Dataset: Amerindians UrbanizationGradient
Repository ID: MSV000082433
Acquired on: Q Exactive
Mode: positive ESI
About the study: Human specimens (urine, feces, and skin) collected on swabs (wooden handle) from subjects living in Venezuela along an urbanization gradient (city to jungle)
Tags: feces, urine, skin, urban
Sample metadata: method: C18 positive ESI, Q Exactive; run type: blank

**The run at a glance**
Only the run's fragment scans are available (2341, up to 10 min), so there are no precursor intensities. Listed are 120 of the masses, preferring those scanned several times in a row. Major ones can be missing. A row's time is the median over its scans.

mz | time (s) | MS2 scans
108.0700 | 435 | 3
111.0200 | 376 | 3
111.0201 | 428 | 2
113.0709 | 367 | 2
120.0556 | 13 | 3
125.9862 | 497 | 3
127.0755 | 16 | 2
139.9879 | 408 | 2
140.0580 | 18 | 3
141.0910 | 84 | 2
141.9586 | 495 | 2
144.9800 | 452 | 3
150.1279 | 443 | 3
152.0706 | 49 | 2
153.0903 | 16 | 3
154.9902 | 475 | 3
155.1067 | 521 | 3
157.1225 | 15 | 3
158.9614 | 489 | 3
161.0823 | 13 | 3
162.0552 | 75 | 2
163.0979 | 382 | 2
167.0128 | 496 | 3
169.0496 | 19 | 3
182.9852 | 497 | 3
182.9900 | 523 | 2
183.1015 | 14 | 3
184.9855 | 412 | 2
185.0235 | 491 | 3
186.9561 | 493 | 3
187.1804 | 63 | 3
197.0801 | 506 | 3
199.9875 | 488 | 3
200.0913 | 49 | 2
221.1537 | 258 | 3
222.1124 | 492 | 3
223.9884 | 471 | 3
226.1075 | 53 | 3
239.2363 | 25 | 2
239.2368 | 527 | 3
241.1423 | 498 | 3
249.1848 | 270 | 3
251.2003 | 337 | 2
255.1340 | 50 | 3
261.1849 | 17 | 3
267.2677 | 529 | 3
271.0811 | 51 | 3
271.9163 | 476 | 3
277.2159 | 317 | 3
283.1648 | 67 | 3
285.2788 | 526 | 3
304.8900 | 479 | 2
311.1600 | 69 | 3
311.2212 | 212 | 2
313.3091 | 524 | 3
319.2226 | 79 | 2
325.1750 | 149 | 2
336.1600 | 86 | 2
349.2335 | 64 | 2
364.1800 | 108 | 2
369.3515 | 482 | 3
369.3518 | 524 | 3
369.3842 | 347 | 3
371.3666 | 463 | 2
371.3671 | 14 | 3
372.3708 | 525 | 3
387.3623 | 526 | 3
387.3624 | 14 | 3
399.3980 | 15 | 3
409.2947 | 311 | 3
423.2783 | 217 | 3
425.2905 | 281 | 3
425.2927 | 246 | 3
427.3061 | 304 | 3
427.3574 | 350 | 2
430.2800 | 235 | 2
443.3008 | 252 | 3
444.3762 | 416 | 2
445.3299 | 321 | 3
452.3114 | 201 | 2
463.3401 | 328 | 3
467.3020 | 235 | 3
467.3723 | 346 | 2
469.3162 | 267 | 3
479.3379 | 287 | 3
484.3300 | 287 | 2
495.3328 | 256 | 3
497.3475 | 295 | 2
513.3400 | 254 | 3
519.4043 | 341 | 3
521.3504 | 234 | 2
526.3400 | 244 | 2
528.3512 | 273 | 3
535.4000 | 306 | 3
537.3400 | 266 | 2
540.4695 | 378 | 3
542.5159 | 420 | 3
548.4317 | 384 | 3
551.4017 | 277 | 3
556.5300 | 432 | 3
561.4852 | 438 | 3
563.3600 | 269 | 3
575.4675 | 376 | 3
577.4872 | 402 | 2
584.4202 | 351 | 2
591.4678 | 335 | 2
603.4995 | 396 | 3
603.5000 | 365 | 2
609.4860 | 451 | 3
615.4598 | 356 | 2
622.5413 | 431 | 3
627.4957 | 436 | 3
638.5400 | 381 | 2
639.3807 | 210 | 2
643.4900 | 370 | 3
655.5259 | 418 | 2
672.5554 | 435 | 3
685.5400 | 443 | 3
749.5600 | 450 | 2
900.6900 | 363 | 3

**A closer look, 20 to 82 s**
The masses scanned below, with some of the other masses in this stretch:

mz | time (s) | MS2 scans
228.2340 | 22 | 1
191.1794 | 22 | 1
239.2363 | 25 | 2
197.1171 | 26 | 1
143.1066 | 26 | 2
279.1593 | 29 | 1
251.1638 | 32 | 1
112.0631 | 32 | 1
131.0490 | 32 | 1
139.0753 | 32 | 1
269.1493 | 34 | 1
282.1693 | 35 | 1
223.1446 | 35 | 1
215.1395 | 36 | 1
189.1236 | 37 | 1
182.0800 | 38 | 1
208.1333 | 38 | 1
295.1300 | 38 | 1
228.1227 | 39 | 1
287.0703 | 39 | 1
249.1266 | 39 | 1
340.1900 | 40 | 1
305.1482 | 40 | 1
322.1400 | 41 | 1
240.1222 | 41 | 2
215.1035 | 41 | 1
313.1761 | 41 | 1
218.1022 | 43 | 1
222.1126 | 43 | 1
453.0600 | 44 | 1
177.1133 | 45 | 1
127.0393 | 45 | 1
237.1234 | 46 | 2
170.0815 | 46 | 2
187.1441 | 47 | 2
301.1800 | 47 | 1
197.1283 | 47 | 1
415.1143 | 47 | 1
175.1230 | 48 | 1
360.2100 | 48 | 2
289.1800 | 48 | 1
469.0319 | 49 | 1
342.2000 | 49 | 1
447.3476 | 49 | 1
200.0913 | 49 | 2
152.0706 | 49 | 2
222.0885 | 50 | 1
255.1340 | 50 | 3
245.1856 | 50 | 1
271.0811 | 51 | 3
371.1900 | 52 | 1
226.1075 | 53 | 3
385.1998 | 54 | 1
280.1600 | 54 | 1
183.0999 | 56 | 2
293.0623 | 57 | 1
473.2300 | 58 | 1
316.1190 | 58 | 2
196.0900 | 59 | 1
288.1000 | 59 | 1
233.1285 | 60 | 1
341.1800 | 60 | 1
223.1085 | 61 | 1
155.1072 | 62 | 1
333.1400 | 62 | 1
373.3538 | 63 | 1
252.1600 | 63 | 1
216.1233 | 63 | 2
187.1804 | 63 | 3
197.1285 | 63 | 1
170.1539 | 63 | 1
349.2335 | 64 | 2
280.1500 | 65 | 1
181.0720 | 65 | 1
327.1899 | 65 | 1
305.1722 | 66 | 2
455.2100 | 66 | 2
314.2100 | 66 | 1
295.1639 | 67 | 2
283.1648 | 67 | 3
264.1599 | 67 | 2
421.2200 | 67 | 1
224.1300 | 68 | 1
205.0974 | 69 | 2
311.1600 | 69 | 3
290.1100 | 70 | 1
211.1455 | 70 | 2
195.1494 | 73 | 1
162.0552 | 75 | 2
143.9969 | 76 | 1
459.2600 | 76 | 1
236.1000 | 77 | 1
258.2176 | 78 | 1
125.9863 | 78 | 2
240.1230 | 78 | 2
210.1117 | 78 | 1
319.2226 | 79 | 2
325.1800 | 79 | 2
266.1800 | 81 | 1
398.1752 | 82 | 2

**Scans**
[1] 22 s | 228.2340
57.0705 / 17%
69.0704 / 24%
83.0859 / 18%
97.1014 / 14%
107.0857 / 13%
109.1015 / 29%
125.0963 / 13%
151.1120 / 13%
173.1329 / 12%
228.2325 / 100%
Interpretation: Small ions: 97.1014 C7H13+, 83.0859 C6H11+, 69.0704 C5H9+, 57.0705 C4H9+.

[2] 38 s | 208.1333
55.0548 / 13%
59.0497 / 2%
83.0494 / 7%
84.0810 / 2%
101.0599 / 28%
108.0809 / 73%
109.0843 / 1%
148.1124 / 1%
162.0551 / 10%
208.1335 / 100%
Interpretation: The ion is C12H18NO2+. (p = 1.00).
Assigned peaks:
- 55.0548 C4H7+
- 83.0494 C5H7O+
- 101.0599 C5H9O2+
- 108.0809 C7H10N+
- 208.1335 C12H18NO2+ precursor

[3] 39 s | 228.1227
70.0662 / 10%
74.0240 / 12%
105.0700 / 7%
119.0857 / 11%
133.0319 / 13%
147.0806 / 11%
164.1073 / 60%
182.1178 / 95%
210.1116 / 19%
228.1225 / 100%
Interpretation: C11H18NO4+; most likely C11H17NO4 as [M+H]+. No structure assigned. (p = 0.95). Class: Carboxylic acids and derivatives.
Assigned peaks:
- 70.0662 C4H8N+
- 74.0240 C2H4NO2+
- 105.0700 C8H9+
- 119.0857 C9H11+
- 147.0806 C10H11O+
- 164.1073 C10H14NO+ loss of CH2O2 + H2O
- 182.1178 C10H16NO2+ loss of CH2O2
- 210.1116 C11H16NO3+ loss of H2O
- 228.1225 C11H18NO4+ precursor

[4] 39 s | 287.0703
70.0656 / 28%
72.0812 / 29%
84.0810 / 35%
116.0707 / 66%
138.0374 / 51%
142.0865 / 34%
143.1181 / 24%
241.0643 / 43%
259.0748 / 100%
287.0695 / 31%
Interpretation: C11H15N2O5S+; most likely C11H14N2O5S as [M+H]+. No structure assigned. (p = 0.71).
Assigned peaks:
- 70.0656 C4H8N+
- 72.0812 C4H10N+
- 84.0810 C5H10N+
- 116.0707 C5H10NO2+
- 138.0374 C7H8NS+
- 142.0865 C7H12NO2+
- 241.0643 C10H13N2O3S+ loss of CH2O2
- 259.0748 C10H15N2O4S+ loss of CO
- 287.0695 C11H15N2O5S+ precursor

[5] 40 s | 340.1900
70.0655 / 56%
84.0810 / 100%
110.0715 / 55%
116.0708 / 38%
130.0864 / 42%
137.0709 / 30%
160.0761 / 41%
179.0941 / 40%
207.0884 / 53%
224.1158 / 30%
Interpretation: Small ions: 116.0708 C5H10NO2+, 84.0810 C5H10N+, 70.0655 C4H8N+. Ranked ion formulas (unconfirmed): C13H30N3O5S+, score 0.09.

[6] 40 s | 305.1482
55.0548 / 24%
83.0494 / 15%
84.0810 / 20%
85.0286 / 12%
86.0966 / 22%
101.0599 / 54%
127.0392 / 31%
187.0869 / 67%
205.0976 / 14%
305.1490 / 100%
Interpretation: Small ions: 86.0966 C5H12N+, 85.0286 C4H5O2+, 84.0810 C5H10N+, 55.0548 C4H7+. Ranked ion formulas (unconfirmed): C16H21N2O4+, score 0.15.

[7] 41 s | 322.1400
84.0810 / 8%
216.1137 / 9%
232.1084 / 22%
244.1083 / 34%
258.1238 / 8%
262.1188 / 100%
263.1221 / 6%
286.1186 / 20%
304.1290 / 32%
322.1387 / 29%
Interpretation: C15H20N3O5+; most likely C15H19N3O5 as [M+H]+. No structure assigned. (p = 0.94).
Assigned peaks:
- 84.0810 C5H10N+
- 216.1137 C12H14N3O+
- 232.1084 C12H14N3O2+ loss of C3H6O3
- 244.1083 C13H14N3O2+ loss of C2H6O3
- 258.1238 C14H16N3O2+ loss of CH2O2 + H2O
- 262.1188 C13H16N3O3+ loss of C2H4O2
- 286.1186 C15H16N3O3+ loss of 2 H2O
- 304.1290 C15H18N3O4+ loss of H2O
- 322.1387 C15H20N3O5+ precursor

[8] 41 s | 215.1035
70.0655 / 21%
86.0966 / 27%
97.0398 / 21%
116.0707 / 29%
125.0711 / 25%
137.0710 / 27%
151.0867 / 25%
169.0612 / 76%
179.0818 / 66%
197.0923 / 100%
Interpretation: C9H15N2O4+; most likely C9H14N2O4 as [M+H]+. No structure assigned. (p = 0.90).
Structure candidates for C9H14N2O4 [M+H]+, most likely first:
- O=C(O)CCCC1OCC2NC(=O)NC21 (in silico) 0.09
- O=C1NC(O)C=CN1C1CCC(CO)O1 0.04
- O=C(O)CCC1(C2CC2)NC(O)NC1=O 0.03
- not listed 0.84
Assigned peaks:
- 70.0655 C4H8N+
- 86.0966 C5H12N+
- 97.0398 C4H5N2O+
- 116.0707 C5H10NO2+ loss of C4H5NO2
- 125.0711 C6H9N2O+ loss of C3H6O3
- 137.0710 C7H9N2O+ loss of C2H6O3
- 151.0867 C8H11N2O+ loss of CH2O2 + H2O
- 169.0612 C7H9N2O3+ loss of C2H6O
- 179.0818 C9H11N2O2+ loss of 2 H2O
- 197.0923 C9H13N2O3+ loss of H2O

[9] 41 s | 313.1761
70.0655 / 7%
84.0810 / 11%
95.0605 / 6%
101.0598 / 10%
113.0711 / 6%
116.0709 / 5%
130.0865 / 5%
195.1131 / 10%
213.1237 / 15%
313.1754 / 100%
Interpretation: Ranked ion formulas (unconfirmed): C15H25N2O5+, score 0.90. The first would be C15H24N2O5 as [M+H]+. If C15H25N2O5+: fragments: 213.1237 C10H17N2O3+, 195.1131 C10H15N2O2+, 130.0865 C6H12NO2+, 116.0709 C5H10NO2+, 113.0711 C5H9N2O+, 101.0598 C5H9O2+, 95.0605 C5H7N2+, 84.0810 C5H10N+, 70.0655 C4H8N+.

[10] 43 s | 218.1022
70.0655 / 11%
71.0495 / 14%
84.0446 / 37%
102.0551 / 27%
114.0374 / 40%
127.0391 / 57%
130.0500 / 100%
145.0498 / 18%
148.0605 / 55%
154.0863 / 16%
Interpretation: Tentatively 2-(butanoylamino)pentanedioic acid, CCCC(=O)NC(CCC(=O)O)C(=O)O (C9H15NO5, [M+H]+). (p = 0.62). Class: Carboxylic acids and derivatives. A better scan would help confirm this.
Structure candidates for C9H15NO5 [M+H]+, most likely first:
- 2-(butanoylamino)pentanedioic acid, CCCC(=O)NC(CCC(=O)O)C(=O)O 0.62
- not listed 0.38
Assigned peaks:
- 70.0655 C4H8N+
- 71.0495 C4H7O+
- 84.0446 C4H6NO+
- 102.0551 C4H8NO2+
- 127.0391 C6H7O3+ loss of C3H9NO2
- 130.0500 C5H8NO3+ loss of C4H8O2
- 145.0498 C6H9O4+ loss of C3H7NO
- 148.0605 C5H10NO4+ loss of C4H6O
- 154.0863 C8H12NO2+ loss of CH2O2 + H2O

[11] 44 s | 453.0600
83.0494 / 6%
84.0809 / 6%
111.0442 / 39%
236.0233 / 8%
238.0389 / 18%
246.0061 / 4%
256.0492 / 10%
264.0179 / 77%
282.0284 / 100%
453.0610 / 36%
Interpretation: Small ions: 84.0809 C5H10N+. Ranked ion formulas (unconfirmed): C18H17N2O10S+, score 0.31.

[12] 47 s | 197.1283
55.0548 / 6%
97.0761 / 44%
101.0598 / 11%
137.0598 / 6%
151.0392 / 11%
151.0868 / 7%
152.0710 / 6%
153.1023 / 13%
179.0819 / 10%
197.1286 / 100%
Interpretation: C10H17N2O2+; most likely C10H16N2O2 as [M+H]+. No structure assigned. (p = 0.82).
Assigned peaks:
- 55.0548 C4H7+
- 97.0761 C5H9N2+
- 101.0598 C5H9O2+ loss of C5H8N2
- 137.0598 C8H9O2+ loss of C2H8N2
- 151.0868 C8H11N2O+ loss of C2H6O
- 152.0710 C8H10NO2+ loss of C2H7N
- 153.1023 C8H13N2O+ loss of C2H4O
- 197.1286 C10H17N2O2+ precursor

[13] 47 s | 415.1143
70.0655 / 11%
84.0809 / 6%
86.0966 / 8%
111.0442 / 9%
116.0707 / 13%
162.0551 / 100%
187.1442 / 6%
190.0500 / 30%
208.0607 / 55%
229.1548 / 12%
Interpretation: The ion is C20H19N2O8+. (p = 0.98).
Assigned peaks:
- 70.0655 C4H8N+
- 84.0809 C5H10N+
- 111.0442 C6H7O2+
- 116.0707 C5H10NO2+
- 162.0551 C9H8NO2+
- 190.0500 C10H8NO3+
- 208.0607 C10H10NO4+

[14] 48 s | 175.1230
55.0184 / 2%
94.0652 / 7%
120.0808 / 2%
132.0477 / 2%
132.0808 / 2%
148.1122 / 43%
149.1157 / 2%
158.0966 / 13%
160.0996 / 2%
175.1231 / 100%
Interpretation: The ion is C11H15N2+. Possibly formed in the source. (p = 0.97).
Assigned peaks:
- 94.0652 C6H8N+ loss of C5H7N
- 120.0808 C8H10N+ loss of C3H5N
- 148.1122 C10H14N+ loss of HCN
- 158.0966 C11H12N+ loss of NH3
- 175.1231 C11H15N2+ precursor

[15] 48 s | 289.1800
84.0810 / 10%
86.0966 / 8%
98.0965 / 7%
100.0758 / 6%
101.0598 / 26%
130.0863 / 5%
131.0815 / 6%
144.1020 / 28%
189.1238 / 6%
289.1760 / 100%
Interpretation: Small ions: 98.0965 C6H12N+, 86.0966 C5H12N+, 84.0810 C5H10N+.

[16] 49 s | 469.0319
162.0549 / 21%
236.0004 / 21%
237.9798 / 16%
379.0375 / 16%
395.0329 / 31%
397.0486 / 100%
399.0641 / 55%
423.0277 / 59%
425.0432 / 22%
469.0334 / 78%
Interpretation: Precursor loses CO2 to 425.0432, CH2O2 to 423.0277, C2H2O3 to 395.0329.

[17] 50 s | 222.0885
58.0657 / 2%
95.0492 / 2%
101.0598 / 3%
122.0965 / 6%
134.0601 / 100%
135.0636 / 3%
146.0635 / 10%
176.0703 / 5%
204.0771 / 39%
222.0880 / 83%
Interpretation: The ion is C10H12N3O3+. (p = 0.94).
Structure candidates for C10H11N3O3 [M+H]+, most likely first:
- phorbatopsin B, NC1=NC(=O)C(C(O)c2ccc(O)cc2)N1 0.17
- CN1C(=Cc2ccc(CO)o2)C(=O)N=C1N (in silico) 0.03
- not listed 0.80
Assigned peaks:
- 122.0965 C8H12N+ loss of C2N2O3
- 134.0601 C8H8NO+ loss of C2H4N2O2
- 204.0771 C10H10N3O2+ loss of H2O
- 222.0880 C10H12N3O3+ precursor

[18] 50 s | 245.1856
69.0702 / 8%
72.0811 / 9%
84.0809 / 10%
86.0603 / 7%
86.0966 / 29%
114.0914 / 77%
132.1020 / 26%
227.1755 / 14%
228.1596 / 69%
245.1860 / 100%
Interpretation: C12H25N2O3+; most likely C12H24N2O3 as [M+H]+. No structure assigned. (p = 0.92). Class: Carboxylic acids and derivatives.
Structure candidates for C12H24N2O3 [M+H]+, most likely first:
- 2-(6-aminohexanoylamino)-4-methylpentanoic acid, CC(C)CC(NC(=O)CCCCCN)C(=O)O 0.21
- 2-(6-aminohexanoylamino)-3-methylpentanoic acid, CCC(C)C(NC(=O)CCCCCN)C(=O)O 0.08
- N-(6-aminohexanoyl)-6-aminohexanoic acid, NCCCCCC(=O)NCCCCCC(=O)O 0.07
- not listed 0.64
Assigned peaks:
- 69.0702 C5H9+
- 72.0811 C4H10N+
- 84.0809 C5H10N+
- 86.0603 C4H8NO+
- 86.0966 C5H12N+
- 114.0914 C6H12NO+
- 132.1020 C6H14NO2+
- 227.1755 C12H23N2O2+ loss of H2O
- 228.1596 C12H22NO3+ loss of NH3
- 245.1860 C12H25N2O3+ precursor

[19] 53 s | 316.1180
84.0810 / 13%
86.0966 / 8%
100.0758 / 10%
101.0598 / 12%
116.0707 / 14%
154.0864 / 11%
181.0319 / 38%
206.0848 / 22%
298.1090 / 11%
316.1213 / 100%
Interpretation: Precursor loses H2O to 298.1090. Small ions: 116.0707 C5H10NO2+, 86.0966 C5H12N+, 84.0810 C5H10N+. Ranked ion formulas (unconfirmed): C12H23NNaO5S+, score 0.09.

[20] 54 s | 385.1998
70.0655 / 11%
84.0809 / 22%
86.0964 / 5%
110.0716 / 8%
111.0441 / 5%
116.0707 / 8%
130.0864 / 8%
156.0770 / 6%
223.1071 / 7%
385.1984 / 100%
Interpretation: Small ions: 116.0707 C5H10NO2+, 86.0964 C5H12N+, 84.0809 C5H10N+, 70.0655 C4H8N+.

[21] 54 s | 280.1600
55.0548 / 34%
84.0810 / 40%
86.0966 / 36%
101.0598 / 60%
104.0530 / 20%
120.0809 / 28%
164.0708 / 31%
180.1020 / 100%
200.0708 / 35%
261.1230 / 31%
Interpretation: Small ions: 55.0548 C4H7+.

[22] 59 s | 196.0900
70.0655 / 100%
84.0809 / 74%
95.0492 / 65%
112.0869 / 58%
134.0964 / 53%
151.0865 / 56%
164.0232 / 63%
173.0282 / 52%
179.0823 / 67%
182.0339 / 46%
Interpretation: Small ions: 134.0964 C9H12N+, 84.0809 C5H10N+, 70.0655 C4H8N+.

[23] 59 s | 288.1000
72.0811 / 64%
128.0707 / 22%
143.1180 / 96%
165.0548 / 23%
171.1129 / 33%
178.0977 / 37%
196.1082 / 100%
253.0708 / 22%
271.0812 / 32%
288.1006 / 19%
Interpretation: Small ions: 72.0811 C4H10N+.

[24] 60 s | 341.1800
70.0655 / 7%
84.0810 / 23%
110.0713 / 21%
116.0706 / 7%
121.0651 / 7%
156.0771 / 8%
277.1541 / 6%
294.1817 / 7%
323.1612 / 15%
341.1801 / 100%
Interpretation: Small ions: 116.0706 C5H10NO2+, 84.0810 C5H10N+, 70.0655 C4H8N+.

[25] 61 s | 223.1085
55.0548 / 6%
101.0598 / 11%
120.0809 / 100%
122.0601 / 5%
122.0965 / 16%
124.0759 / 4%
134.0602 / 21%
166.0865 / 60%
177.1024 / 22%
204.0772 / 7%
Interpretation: [M+H]+ of C11H14N2O3. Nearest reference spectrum Glycyl-L-phenylalanine, NCC(=O)NC(Cc1ccccc1)C(=O)O; the fit is partial, so an isomer is as likely.
Assigned peaks:
- 55.0548 C4H7+
- 101.0598 C5H9O2+
- 120.0809 C8H10N+
- 122.0965 C8H12N+
- 134.0602 C8H8NO+ loss of C3H7NO2
- 166.0865 C9H12NO2+ loss of C2H3NO
- 177.1024 C10H13N2O+ loss of CH2O2

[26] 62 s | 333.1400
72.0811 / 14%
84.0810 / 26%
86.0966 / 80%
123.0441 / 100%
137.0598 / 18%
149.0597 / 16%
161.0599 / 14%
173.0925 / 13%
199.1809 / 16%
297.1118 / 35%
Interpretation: Small ions: 86.0966 C5H12N+, 84.0810 C5H10N+, 72.0811 C4H10N+.

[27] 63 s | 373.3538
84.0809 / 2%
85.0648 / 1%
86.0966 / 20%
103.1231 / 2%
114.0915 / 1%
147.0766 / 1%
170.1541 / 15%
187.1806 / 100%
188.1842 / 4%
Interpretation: The ion is C20H45N4O2+. (p = 0.99).
Assigned peaks:
- 86.0966 C5H12N+
- 170.1541 C10H20NO+
- 187.1806 C10H23N2O+

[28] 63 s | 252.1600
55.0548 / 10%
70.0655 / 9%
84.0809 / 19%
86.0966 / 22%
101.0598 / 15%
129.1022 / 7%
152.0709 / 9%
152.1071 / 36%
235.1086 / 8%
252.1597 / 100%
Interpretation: C14H22NO3+; most likely C14H21NO3 as [M+H]+. No structure assigned. (p = 0.88).
Assigned peaks:
- 55.0548 C4H7+
- 70.0655 C4H8N+
- 84.0809 C5H10N+
- 86.0966 C5H12N+
- 101.0598 C5H9O2+
- 152.0709 C8H10NO2+
- 152.1071 C9H14NO+
- 252.1597 C14H22NO3+ precursor

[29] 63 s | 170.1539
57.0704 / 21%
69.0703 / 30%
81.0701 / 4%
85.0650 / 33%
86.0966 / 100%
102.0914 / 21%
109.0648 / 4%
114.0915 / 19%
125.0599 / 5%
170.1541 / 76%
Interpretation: The ion is C10H20NO+. (p = 1.00).
Structure candidates for C10H21NO2 [M+H-H2O]+, most likely first:
- N-(4-hydroxypentyl)pentanamide, CCCCC(=O)NCCCC(C)O 0.17
- N-(3-hydroxypentyl)pentanamide, CCCCC(=O)NCCC(O)CC 0.04
- not listed 0.79
Assigned peaks:
- 57.0704 C4H9+
- 69.0703 C5H9+
- 85.0650 C5H9O+ loss of C5H11N
- 86.0966 C5H12N+ loss of C5H8O
- 102.0914 C5H12NO+ loss of C5H8
- 114.0915 C6H12NO+ loss of C4H8
- 170.1541 C10H20NO+ precursor

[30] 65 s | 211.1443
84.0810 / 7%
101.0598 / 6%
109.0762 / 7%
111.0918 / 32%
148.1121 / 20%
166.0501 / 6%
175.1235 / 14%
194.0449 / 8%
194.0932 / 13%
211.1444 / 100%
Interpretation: C11H19N2O2+; most likely C11H18N2O2 as [M+H]+. No structure assigned. (p = 0.86).
Assigned peaks:
- 84.0810 C5H10N+
- 101.0598 C5H9O2+
- 109.0762 C6H9N2+
- 111.0918 C6H11N2+
- 148.1121 C10H14N+ loss of CH5NO2
- 175.1235 C11H15N2+ loss of 2 H2O
- 211.1444 C11H19N2O2+ precursor

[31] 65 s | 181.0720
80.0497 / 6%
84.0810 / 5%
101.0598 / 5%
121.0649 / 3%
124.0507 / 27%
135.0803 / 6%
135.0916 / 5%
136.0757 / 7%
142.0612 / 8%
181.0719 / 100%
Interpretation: C7H9N4O2+; most likely C7H8N4O2 as [M+H]+. No structure assigned. (p = 0.97).
Structure candidates for C7H8N4O2 [M+H]+, most likely first:
- Theophylline, Cn1c(=O)c2[nH]cnc2n(C)c1=O 0.50
- Cn1c2ncnc-2c(O)n(C)c1=O 0.13
- not listed 0.37
Assigned peaks:
- 80.0497 C5H6N+
- 124.0507 C5H6N3O+ loss of C2H3NO
- 142.0612 C5H8N3O2+ loss of C2HN
- 181.0719 C7H9N4O2+ precursor

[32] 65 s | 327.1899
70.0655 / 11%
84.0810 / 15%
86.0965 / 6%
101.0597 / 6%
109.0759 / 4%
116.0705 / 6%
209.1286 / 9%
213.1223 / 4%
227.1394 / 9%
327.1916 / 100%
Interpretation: Best ion formula, uncertain: C16H27N2O5+. (p = 0.70).
Structure candidates for C16H26N2O5 [M+H]+, most likely first:
- CC(C)(C)OC(=O)N1CCCC(C(=O)N2CCCC2C(=O)O)C1 0.21
- not listed 0.79
Assigned peaks:
- 70.0655 C4H8N+
- 84.0810 C5H10N+
- 86.0965 C5H12N+
- 101.0597 C5H9O2+
- 109.0759 C6H9N2+
- 116.0705 C5H10NO2+
- 209.1286 C11H17N2O2+
- 213.1223 C10H17N2O3+
- 227.1394 C11H19N2O3+
- 327.1916 C16H27N2O5+ precursor

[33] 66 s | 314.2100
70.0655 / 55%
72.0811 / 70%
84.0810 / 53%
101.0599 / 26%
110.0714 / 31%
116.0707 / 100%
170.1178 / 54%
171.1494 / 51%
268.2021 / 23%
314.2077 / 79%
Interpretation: C15H28N3O4+; most likely C15H27N3O4 as [M+H]+. No structure assigned. (p = 0.94).
Structure candidates for C15H27N3O4 [M+H]+, most likely first:
- Val-Val-Pro, CC(C)C(N)C(=O)NC(C(=O)N1CCCC1C(=O)O)C(C)C 0.38
- not listed 0.62
Assigned peaks:
- 70.0655 C4H8N+
- 72.0811 C4H10N+
- 84.0810 C5H10N+
- 101.0599 C5H9O2+
- 110.0714 C5H8N3+
- 116.0707 C5H10NO2+
- 170.1178 C9H16NO2+
- 171.1494 C9H19N2O+
- 268.2021 C14H26N3O2+ loss of CH2O2
- 314.2077 C15H28N3O4+ precursor

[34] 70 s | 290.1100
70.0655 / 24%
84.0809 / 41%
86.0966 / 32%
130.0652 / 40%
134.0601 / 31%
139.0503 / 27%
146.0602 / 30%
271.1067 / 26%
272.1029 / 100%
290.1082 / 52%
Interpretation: Small ions: 139.0503 C6H7N2O2+, 130.0652 C9H8N+, 86.0966 C5H12N+, 84.0809 C5H10N+, 70.0655 C4H8N+.

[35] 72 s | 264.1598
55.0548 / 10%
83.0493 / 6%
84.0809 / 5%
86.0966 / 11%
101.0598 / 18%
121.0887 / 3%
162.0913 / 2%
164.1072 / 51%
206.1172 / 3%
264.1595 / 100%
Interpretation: The ion is C15H22NO3+. (p = 1.00).
Assigned peaks:
- 55.0548 C4H7+
- 83.0493 C5H7O+
- 84.0809 C5H10N+
- 86.0966 C5H12N+
- 101.0598 C5H9O2+
- 162.0913 C10H12NO+
- 164.1072 C10H14NO+
- 206.1172 C12H16NO2+ loss of C3H6O
- 264.1595 C15H22NO3+ precursor

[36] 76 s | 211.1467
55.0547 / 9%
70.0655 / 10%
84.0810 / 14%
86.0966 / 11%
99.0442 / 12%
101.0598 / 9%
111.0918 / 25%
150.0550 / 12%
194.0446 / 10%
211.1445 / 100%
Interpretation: Small ions: 55.0547 C4H7+.

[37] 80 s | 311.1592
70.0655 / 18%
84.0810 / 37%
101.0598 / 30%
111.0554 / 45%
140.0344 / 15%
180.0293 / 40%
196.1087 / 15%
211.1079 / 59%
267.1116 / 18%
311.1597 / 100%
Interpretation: Best ion formula, uncertain: C15H23N2O5+. (p = 0.68).
Assigned peaks:
- 70.0655 C4H8N+
- 84.0810 C5H10N+
- 101.0598 C5H9O2+
- 111.0554 C5H7N2O+
- 140.0344 C6H6NO3+
- 180.0293 C8H6NO4+
- 196.1087 C11H16O3+•
- 211.1079 C10H15N2O3+
- 267.1116 C13H17NO5+•
- 311.1597 C15H23N2O5+ precursor

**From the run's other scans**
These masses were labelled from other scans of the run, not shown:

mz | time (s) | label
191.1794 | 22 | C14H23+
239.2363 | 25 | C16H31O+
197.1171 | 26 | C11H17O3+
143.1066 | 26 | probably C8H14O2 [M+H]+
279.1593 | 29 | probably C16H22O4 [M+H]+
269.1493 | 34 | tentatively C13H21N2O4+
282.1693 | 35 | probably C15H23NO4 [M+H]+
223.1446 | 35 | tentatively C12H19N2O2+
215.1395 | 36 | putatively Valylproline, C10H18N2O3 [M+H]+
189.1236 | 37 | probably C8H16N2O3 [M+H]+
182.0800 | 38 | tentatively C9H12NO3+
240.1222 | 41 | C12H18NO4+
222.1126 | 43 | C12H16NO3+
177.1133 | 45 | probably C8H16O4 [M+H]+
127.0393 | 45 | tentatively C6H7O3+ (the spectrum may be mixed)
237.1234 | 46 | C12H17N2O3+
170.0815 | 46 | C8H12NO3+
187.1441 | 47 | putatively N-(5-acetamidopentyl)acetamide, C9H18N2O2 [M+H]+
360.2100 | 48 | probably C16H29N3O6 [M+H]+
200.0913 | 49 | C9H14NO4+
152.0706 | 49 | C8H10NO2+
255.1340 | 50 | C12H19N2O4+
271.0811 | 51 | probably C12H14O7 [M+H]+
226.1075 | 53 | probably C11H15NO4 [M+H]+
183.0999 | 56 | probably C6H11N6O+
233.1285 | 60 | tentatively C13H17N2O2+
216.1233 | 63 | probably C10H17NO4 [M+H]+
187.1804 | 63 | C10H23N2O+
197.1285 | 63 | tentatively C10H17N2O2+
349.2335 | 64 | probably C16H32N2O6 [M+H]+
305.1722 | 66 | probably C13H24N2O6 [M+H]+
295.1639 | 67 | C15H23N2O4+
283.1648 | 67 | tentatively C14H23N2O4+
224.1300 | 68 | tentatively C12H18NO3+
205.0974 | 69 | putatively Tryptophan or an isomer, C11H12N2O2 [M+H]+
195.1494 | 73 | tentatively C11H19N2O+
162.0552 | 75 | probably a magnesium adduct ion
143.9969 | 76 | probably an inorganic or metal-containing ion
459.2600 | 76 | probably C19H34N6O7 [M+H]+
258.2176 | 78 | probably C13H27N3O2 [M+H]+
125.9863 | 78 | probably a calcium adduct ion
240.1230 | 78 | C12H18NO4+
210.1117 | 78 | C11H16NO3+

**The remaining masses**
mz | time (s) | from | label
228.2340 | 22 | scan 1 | unknown
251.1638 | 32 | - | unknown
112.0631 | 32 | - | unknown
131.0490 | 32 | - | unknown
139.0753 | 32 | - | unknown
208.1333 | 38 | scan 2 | C12H18NO2+
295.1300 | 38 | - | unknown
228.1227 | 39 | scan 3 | probably C11H17NO4 [M+H]+
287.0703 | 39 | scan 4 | probably C11H14N2O5S [M+H]+
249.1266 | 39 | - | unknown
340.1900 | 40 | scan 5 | unknown
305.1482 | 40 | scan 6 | unknown
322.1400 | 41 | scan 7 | probably C15H19N3O5 [M+H]+
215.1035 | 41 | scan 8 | probably C9H14N2O4 [M+H]+
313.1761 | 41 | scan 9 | unknown
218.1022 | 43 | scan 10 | tentatively 2-(butanoylamino)pentanedioic acid, C9H15NO5 [M+H]+
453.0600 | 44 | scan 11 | unknown
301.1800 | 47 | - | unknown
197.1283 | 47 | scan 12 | probably C10H16N2O2 [M+H]+
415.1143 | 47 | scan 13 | C20H19N2O8+
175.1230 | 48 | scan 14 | C11H15N2+
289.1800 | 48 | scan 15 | unknown
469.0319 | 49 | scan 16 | unknown
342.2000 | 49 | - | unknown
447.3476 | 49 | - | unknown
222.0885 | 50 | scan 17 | C10H12N3O3+
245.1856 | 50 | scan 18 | probably C12H24N2O3 [M+H]+
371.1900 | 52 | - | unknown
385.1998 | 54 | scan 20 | unknown
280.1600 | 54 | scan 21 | unknown
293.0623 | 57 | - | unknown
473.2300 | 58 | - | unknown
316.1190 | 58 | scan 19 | unknown
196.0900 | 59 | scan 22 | unknown
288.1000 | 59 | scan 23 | unknown
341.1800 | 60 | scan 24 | unknown
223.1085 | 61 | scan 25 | tentatively Glycyl-L-phenylalanine or an isomer, C11H14N2O3 [M+H]+
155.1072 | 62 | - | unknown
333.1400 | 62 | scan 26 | unknown
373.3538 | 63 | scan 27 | C20H45N4O2+
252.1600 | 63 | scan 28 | probably C14H21NO3 [M+H]+
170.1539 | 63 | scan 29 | C10H20NO+
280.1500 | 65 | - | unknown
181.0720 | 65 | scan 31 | probably C7H8N4O2 [M+H]+
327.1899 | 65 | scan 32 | tentatively C16H27N2O5+
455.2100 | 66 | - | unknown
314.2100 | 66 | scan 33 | probably C15H27N3O4 [M+H]+
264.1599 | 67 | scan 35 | C15H22NO3+
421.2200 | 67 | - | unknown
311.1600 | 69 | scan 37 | tentatively C15H23N2O5+
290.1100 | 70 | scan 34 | unknown
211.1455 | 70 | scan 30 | probably C11H18N2O2 [M+H]+
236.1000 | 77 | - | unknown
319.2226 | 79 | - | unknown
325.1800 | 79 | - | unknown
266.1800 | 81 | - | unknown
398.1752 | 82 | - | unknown